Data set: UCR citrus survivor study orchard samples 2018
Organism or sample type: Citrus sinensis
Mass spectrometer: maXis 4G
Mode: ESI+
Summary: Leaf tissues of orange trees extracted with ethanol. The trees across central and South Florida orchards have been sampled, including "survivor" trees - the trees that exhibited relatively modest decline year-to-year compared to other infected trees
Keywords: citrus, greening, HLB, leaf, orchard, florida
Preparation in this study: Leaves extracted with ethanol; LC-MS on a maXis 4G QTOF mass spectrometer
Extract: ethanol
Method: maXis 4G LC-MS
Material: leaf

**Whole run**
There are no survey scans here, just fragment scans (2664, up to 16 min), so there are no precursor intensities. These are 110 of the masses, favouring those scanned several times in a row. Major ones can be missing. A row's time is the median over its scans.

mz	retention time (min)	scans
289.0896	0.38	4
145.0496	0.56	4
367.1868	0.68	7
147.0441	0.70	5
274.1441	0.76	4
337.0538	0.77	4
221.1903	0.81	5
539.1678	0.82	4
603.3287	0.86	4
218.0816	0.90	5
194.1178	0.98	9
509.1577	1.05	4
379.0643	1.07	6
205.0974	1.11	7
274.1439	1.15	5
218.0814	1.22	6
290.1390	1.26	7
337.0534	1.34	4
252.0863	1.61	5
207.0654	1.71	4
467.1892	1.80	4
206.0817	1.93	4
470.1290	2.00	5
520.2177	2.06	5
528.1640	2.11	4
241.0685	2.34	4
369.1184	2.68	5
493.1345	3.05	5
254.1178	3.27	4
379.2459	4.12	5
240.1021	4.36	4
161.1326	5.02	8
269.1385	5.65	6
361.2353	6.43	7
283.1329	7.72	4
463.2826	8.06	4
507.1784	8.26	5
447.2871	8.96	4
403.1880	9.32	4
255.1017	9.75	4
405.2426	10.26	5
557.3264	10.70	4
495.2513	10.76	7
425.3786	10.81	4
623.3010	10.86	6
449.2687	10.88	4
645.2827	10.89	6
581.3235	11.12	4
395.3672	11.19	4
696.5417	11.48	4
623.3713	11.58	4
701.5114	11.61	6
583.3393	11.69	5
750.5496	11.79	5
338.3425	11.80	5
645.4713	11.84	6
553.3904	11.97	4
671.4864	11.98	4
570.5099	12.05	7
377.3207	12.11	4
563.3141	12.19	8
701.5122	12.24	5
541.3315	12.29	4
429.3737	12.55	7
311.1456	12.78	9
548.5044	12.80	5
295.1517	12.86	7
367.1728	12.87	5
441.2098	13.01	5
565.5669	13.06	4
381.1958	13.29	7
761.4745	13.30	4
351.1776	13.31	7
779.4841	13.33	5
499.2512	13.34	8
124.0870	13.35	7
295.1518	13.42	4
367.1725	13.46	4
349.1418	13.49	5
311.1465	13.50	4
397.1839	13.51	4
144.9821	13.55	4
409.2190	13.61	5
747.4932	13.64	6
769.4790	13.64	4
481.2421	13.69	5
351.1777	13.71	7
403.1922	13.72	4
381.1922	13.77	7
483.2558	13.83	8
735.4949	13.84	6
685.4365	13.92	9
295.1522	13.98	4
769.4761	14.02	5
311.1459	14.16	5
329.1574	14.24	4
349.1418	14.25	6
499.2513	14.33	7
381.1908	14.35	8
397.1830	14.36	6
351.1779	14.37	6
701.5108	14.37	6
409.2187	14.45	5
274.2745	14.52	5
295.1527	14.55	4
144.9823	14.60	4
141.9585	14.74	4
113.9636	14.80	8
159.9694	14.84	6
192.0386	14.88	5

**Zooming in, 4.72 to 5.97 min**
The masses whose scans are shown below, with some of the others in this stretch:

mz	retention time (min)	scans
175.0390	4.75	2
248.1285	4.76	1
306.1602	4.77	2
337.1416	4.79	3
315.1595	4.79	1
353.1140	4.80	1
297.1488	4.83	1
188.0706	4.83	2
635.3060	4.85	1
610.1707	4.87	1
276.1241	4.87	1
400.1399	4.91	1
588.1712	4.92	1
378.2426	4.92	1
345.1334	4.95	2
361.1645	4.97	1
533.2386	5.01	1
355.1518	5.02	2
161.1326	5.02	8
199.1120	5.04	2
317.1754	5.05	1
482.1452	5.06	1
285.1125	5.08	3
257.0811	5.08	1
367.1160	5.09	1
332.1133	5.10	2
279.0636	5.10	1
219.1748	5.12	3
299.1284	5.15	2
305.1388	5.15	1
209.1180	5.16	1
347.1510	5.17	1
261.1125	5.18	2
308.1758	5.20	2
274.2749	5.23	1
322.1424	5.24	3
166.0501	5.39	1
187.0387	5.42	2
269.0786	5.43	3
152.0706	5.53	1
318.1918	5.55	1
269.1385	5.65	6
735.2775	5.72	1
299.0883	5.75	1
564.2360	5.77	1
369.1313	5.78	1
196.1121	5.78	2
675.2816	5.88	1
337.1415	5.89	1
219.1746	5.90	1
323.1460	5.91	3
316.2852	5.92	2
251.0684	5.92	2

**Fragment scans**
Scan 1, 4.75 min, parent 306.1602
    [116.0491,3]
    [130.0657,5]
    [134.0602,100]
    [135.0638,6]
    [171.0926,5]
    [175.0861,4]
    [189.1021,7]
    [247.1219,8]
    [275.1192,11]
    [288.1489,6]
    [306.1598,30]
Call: Likely formula C19H19N3O ([M+H]+, ion C19H20N3O+). Estimated probability 1.00.
Peaks: 306.1598 C19H20N3O+ precursor; 288.1489 C19H18N3+; 247.1219 C17H15N2+; 189.1021 C11H13N2O+; 175.0861 C10H11N2O+; 134.0602 C8H8NO+; 130.0657 C9H8N+

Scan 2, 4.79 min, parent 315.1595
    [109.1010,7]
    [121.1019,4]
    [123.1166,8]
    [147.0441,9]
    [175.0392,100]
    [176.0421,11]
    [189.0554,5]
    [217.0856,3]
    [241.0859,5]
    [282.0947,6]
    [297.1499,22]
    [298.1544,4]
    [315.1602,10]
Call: Likely formula C19H22O4 ([M+H]+, ion C19H23O4+). Estimated probability 0.73.
Peaks: 315.1602 C19H23O4+ precursor; 241.0859 C15H13O3+; 189.0554 C11H9O3+; 175.0392 C10H7O3+; 147.0441 C9H7O2+; 123.1166 C9H15+; 109.1010 C8H13+

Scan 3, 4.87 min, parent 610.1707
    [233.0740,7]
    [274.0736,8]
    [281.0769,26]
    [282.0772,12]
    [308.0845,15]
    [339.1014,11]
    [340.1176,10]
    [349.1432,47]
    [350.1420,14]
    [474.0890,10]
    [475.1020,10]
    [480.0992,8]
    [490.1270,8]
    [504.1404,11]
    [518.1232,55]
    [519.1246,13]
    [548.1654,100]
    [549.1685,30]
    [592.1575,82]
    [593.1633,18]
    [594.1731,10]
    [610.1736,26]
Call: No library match. Candidate ion formulas, none certain: C22H38NNaO13PS+, score 0.10.

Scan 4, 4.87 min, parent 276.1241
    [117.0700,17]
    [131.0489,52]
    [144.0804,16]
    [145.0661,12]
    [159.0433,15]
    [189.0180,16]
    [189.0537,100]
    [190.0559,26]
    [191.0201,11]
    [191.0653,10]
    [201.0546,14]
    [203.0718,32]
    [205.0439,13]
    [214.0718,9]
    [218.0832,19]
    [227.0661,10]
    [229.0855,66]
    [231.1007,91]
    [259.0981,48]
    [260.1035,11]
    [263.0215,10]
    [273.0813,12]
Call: Ion formula probably C15H18NO4+. Estimated probability 0.80.
Peaks: 231.1007 C14H15O3+; 229.0855 C14H13O3+; 201.0546 C12H9O3+; 189.0537 C11H9O3+; 159.0433 C10H7O2+; 131.0489 C9H7O+; 117.0700 C9H9+
Chance of each structure for C15H14O4 [M+NH4]+: 2-(7-methoxy-2-oxochromen-8-yl)-3-methylbut-2-enal, COc1ccc2ccc(=O)oc2c1C(C=O)=C(C)C (43%); none of these (57%)

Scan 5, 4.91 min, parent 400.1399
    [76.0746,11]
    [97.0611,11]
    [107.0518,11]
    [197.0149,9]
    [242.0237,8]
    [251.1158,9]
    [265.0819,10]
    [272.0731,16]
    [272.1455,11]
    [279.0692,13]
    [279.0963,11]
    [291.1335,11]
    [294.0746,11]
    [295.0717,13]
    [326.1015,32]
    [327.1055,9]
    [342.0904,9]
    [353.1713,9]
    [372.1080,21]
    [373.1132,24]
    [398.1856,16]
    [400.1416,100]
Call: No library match. Formula: undetermined. Neutral losses: C2H4 to 372.1080.

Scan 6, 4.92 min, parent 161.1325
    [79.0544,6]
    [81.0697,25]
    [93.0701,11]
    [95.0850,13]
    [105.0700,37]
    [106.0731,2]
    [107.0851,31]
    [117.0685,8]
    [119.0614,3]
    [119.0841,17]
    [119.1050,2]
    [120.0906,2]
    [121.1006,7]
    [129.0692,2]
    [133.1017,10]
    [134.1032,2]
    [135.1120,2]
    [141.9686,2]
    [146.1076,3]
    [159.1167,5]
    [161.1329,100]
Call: Ion formula C12H17+; adduct and structure open. Estimated probability 1.00.
Peaks: 161.1329 C12H17+ precursor; 133.1017 C10H13+; 121.1006 C9H13+; 107.0851 C8H11+; 105.0700 C8H9+; 95.0850 C7H11+; 93.0701 C7H9+; 81.0697 C6H9+; 79.0544 C6H7+

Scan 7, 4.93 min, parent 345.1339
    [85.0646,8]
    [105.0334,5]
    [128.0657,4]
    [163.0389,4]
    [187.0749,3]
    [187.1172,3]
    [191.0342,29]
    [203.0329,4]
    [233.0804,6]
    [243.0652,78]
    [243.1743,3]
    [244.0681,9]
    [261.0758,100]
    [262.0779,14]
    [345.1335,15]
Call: Ion formula C19H21O6+; adduct and structure open. Estimated probability 0.94.
Peaks: 345.1335 C19H21O6+ precursor; 261.0758 C14H13O5+; 243.0652 C14H11O4+; 233.0804 C13H13O4+; 203.0329 C11H7O4+; 191.0342 C10H7O4+; 105.0334 C7H5O+; 85.0646 C5H9O+

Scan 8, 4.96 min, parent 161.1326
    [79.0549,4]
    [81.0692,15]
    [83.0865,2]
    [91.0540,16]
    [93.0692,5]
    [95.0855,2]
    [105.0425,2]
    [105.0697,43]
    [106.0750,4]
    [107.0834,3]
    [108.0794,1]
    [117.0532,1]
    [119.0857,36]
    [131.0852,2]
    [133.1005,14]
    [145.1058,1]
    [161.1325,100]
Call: Ion formula C12H17+; adduct and structure open. Estimated probability 0.99.
Peaks: 161.1325 C12H17+ precursor; 133.1005 C10H13+; 119.0857 C9H11+; 105.0697 C8H9+; 95.0855 C7H11+; 93.0692 C7H9+; 91.0540 C7H7+; 81.0692 C6H9+; 79.0549 C6H7+

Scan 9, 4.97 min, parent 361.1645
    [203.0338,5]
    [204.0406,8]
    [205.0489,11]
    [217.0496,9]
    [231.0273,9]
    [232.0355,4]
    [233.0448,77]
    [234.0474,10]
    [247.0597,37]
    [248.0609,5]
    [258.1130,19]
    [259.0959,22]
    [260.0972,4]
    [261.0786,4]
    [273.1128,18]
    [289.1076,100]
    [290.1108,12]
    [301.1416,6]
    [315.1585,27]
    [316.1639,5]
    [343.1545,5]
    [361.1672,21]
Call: Likely formula C20H24O6 ([M+H]+, ion C20H25O6+). Estimated probability 0.96.
Peaks: 361.1672 C20H25O6+ precursor; 343.1545 C20H23O5+; 315.1585 C19H23O4+; 289.1076 C16H17O5+; 273.1128 C16H17O4+; 259.0959 C15H15O4+; 247.0597 C13H11O5+; 233.0448 C12H9O5+; 217.0496 C12H9O4+; 205.0489 C11H9O4+; 203.0338 C11H7O4+

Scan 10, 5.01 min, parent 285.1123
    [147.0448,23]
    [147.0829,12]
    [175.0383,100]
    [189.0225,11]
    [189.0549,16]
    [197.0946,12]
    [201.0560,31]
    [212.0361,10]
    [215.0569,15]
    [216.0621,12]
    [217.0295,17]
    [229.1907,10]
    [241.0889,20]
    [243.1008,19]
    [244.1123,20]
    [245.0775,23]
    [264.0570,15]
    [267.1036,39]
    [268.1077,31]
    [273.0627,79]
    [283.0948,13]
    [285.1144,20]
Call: Ion formula probably C17H17O4+.

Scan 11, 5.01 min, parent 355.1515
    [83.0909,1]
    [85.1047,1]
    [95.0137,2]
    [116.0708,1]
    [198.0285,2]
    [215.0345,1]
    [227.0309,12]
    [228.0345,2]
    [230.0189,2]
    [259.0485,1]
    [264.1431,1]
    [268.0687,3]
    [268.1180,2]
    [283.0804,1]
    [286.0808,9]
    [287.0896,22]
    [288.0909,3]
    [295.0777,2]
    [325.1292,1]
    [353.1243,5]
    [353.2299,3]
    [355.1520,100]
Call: Ion formula C19H24NaO5+; adduct and structure open. Estimated probability 0.90.
Peaks: 355.1520 C19H24NaO5+ precursor; 287.0896 C14H16NaO5+; 286.0808 C14H15NaO5+•; 230.0189 C10H7NaO5+•; 227.0309 C11H8NaO4+; 215.0345 C12H7O4+; 95.0137 C5H3O2+

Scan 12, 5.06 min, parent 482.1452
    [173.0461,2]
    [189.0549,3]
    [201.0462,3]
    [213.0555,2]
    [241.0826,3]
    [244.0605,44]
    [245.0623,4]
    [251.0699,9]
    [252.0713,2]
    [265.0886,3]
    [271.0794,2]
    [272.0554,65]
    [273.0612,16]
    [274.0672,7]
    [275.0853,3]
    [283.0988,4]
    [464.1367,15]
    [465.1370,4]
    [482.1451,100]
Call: Likely formula C25H23NO9 ([M+H]+, ion C25H24NO9+). Estimated probability 0.93.
Peaks: 482.1451 C25H24NO9+ precursor; 272.0554 C14H10NO5+; 251.0699 C16H11O3+; 244.0605 C13H10NO4+; 189.0549 C11H9O3+

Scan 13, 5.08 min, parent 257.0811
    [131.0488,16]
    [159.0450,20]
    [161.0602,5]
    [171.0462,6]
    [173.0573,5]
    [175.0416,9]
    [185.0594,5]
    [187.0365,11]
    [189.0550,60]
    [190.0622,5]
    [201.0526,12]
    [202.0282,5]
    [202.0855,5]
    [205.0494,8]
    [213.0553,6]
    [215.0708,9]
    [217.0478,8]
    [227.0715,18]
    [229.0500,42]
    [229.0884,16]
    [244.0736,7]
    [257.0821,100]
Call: Ion formula C15H13O4+; adduct and structure open. Estimated probability 1.00.
Peaks: 257.0821 C15H13O4+ precursor; 244.0736 C14H12O4+•; 229.0500 C13H9O4+; 215.0708 C13H11O3+; 213.0553 C13H9O3+; 205.0494 C11H9O4+; 189.0550 C11H9O3+; 185.0594 C12H9O2+; 161.0602 C10H9O2+; 131.0488 C9H7O+

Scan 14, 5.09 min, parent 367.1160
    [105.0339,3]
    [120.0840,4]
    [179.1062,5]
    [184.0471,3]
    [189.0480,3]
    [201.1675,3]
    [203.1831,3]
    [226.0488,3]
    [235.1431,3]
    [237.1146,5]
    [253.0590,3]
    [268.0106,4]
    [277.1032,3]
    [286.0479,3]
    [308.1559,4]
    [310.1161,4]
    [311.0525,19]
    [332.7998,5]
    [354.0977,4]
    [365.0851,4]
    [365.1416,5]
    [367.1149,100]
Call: Ion formula probably C19H20NaO6+.

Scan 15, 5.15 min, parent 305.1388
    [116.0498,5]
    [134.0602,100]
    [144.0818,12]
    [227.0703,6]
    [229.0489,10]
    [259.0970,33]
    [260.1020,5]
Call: Ion formula probably C17H21O5+. Some main peaks are unassigned, so the spectrum may be mixed.

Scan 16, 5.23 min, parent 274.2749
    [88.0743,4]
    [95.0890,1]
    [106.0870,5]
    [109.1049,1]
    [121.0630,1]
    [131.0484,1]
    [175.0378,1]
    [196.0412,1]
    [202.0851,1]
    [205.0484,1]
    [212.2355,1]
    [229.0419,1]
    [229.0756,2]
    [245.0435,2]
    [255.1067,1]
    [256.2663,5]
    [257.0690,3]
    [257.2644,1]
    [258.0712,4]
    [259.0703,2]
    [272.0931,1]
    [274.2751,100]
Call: Ion formula probably C16H36NO2+.

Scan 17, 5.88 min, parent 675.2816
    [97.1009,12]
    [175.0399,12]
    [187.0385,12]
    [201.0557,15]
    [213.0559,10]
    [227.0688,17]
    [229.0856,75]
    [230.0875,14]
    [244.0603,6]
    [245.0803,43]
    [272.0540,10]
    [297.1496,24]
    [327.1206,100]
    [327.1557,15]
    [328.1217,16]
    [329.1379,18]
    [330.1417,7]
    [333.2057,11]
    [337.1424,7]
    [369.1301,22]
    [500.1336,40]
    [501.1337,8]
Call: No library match. Formula: undetermined. Small ions: 97.1009 C7H13+.

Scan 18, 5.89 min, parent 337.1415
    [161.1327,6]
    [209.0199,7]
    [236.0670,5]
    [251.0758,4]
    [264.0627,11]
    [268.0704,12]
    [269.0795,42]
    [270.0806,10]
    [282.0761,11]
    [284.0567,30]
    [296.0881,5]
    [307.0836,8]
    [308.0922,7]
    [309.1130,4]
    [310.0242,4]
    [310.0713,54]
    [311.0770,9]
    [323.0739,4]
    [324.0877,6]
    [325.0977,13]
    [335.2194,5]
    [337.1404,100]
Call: Ion formula probably C19H22NaO4+.

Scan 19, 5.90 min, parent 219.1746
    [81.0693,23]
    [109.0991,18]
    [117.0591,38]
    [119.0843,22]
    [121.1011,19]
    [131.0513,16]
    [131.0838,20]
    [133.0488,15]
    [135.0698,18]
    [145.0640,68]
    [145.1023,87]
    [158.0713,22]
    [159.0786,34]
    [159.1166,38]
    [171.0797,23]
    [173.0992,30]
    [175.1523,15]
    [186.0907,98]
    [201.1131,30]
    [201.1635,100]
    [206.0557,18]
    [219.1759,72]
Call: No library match. Formula: undetermined. Neutral losses: H2O to 201.1635. Small ions: 159.1166 C12H15+, 121.1011 C9H13+, 81.0693 C6H9+.

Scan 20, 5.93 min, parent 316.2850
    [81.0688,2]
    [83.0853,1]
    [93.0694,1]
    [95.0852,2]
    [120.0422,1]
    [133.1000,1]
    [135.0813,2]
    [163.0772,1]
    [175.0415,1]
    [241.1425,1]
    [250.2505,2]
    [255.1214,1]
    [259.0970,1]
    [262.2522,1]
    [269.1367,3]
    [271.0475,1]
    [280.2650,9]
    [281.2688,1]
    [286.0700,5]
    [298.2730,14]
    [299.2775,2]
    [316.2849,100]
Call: Likely formula C18H37NO3 ([M+H]+, ion C18H38NO3+).

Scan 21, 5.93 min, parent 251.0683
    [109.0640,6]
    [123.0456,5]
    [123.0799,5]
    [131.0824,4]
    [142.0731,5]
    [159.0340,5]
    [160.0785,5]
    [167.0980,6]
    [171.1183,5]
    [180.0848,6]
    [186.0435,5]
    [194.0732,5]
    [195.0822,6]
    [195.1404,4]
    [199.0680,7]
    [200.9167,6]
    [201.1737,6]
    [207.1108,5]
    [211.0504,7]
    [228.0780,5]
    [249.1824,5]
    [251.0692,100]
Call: Ion formula C14H12NaO3+; adduct and structure open. Another ion of the same compound would help confirm this.

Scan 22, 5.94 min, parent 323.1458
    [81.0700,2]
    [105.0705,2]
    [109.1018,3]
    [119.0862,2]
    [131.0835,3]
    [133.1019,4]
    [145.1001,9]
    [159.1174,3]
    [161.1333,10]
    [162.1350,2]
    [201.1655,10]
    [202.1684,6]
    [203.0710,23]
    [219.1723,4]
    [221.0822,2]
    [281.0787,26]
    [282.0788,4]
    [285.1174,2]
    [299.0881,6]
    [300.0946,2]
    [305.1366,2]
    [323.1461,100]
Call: Ion formula probably C15H24NaO6+. Another ion of the same compound would help confirm this. Estimated probability 0.76.
Peaks: 323.1461 C15H24NaO6+ precursor; 305.1366 C15H22NaO5+; 203.0710 C12H11O3+; 161.1333 C12H17+; 159.1174 C12H15+; 133.1019 C10H13+; 119.0862 C9H11+; 109.1018 C8H13+; 105.0705 C8H9+; 81.0700 C6H9+

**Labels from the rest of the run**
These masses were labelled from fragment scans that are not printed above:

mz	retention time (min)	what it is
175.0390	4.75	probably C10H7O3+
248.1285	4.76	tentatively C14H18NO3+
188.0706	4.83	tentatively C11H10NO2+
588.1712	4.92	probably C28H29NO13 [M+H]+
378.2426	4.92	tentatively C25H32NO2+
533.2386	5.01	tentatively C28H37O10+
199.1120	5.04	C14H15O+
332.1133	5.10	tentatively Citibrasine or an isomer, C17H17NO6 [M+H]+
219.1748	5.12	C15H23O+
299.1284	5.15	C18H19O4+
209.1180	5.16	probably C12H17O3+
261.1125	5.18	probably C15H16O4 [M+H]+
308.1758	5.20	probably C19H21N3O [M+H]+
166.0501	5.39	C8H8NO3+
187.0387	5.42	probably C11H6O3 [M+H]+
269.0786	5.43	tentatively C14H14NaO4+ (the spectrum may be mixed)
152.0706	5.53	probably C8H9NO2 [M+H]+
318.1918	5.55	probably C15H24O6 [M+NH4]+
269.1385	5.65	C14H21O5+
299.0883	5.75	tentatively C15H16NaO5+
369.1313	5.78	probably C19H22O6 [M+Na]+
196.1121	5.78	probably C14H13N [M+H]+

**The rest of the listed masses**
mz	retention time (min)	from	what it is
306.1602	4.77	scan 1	probably C19H19N3O [M+H]+
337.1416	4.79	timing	probably [M+Na]+ of the molecule that gives 315.1595 (C19H22O4)
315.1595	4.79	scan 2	probably C19H22O4 [M+H]+
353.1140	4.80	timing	probably [M+K]+ of the molecule that gives 315.1595 (C19H22O4)
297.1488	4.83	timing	probably [M+H-H2O]+ of the molecule that gives 315.1595 (C19H22O4)
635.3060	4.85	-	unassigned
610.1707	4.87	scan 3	unassigned
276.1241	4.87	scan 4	tentatively C15H18NO4+
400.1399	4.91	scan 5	unassigned
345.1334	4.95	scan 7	C19H21O6+
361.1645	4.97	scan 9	probably C20H24O6 [M+H]+
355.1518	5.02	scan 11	C19H24NaO5+
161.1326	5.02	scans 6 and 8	C12H17+
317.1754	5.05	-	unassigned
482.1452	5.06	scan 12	probably C25H23NO9 [M+H]+
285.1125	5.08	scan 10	tentatively C17H17O4+
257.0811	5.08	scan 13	C15H13O4+
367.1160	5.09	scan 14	tentatively C19H20NaO6+
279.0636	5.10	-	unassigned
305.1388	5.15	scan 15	tentatively C17H21O5+ (the spectrum may be mixed)
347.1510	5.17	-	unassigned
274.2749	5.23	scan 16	tentatively C16H36NO2+
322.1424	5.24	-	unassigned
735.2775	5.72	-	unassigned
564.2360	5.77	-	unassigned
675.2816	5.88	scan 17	unassigned
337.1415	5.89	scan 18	tentatively C19H22NaO4+
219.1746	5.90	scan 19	unassigned
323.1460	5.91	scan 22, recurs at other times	tentatively C15H24NaO6+ (perhaps background, or a peak's tail)
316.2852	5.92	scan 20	probably C18H37NO3 [M+H]+
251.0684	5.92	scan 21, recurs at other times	probably C14H12NaO3+ (perhaps background, or a peak's tail)

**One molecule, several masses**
- At 4.79 min, 4 masses probably come from one molecule, C19H22O4: 315.1595 [M+H]+, 337.1416 [M+Na]+, 353.1140 [M+K]+ and 297.1488 [M+H-H2O]+.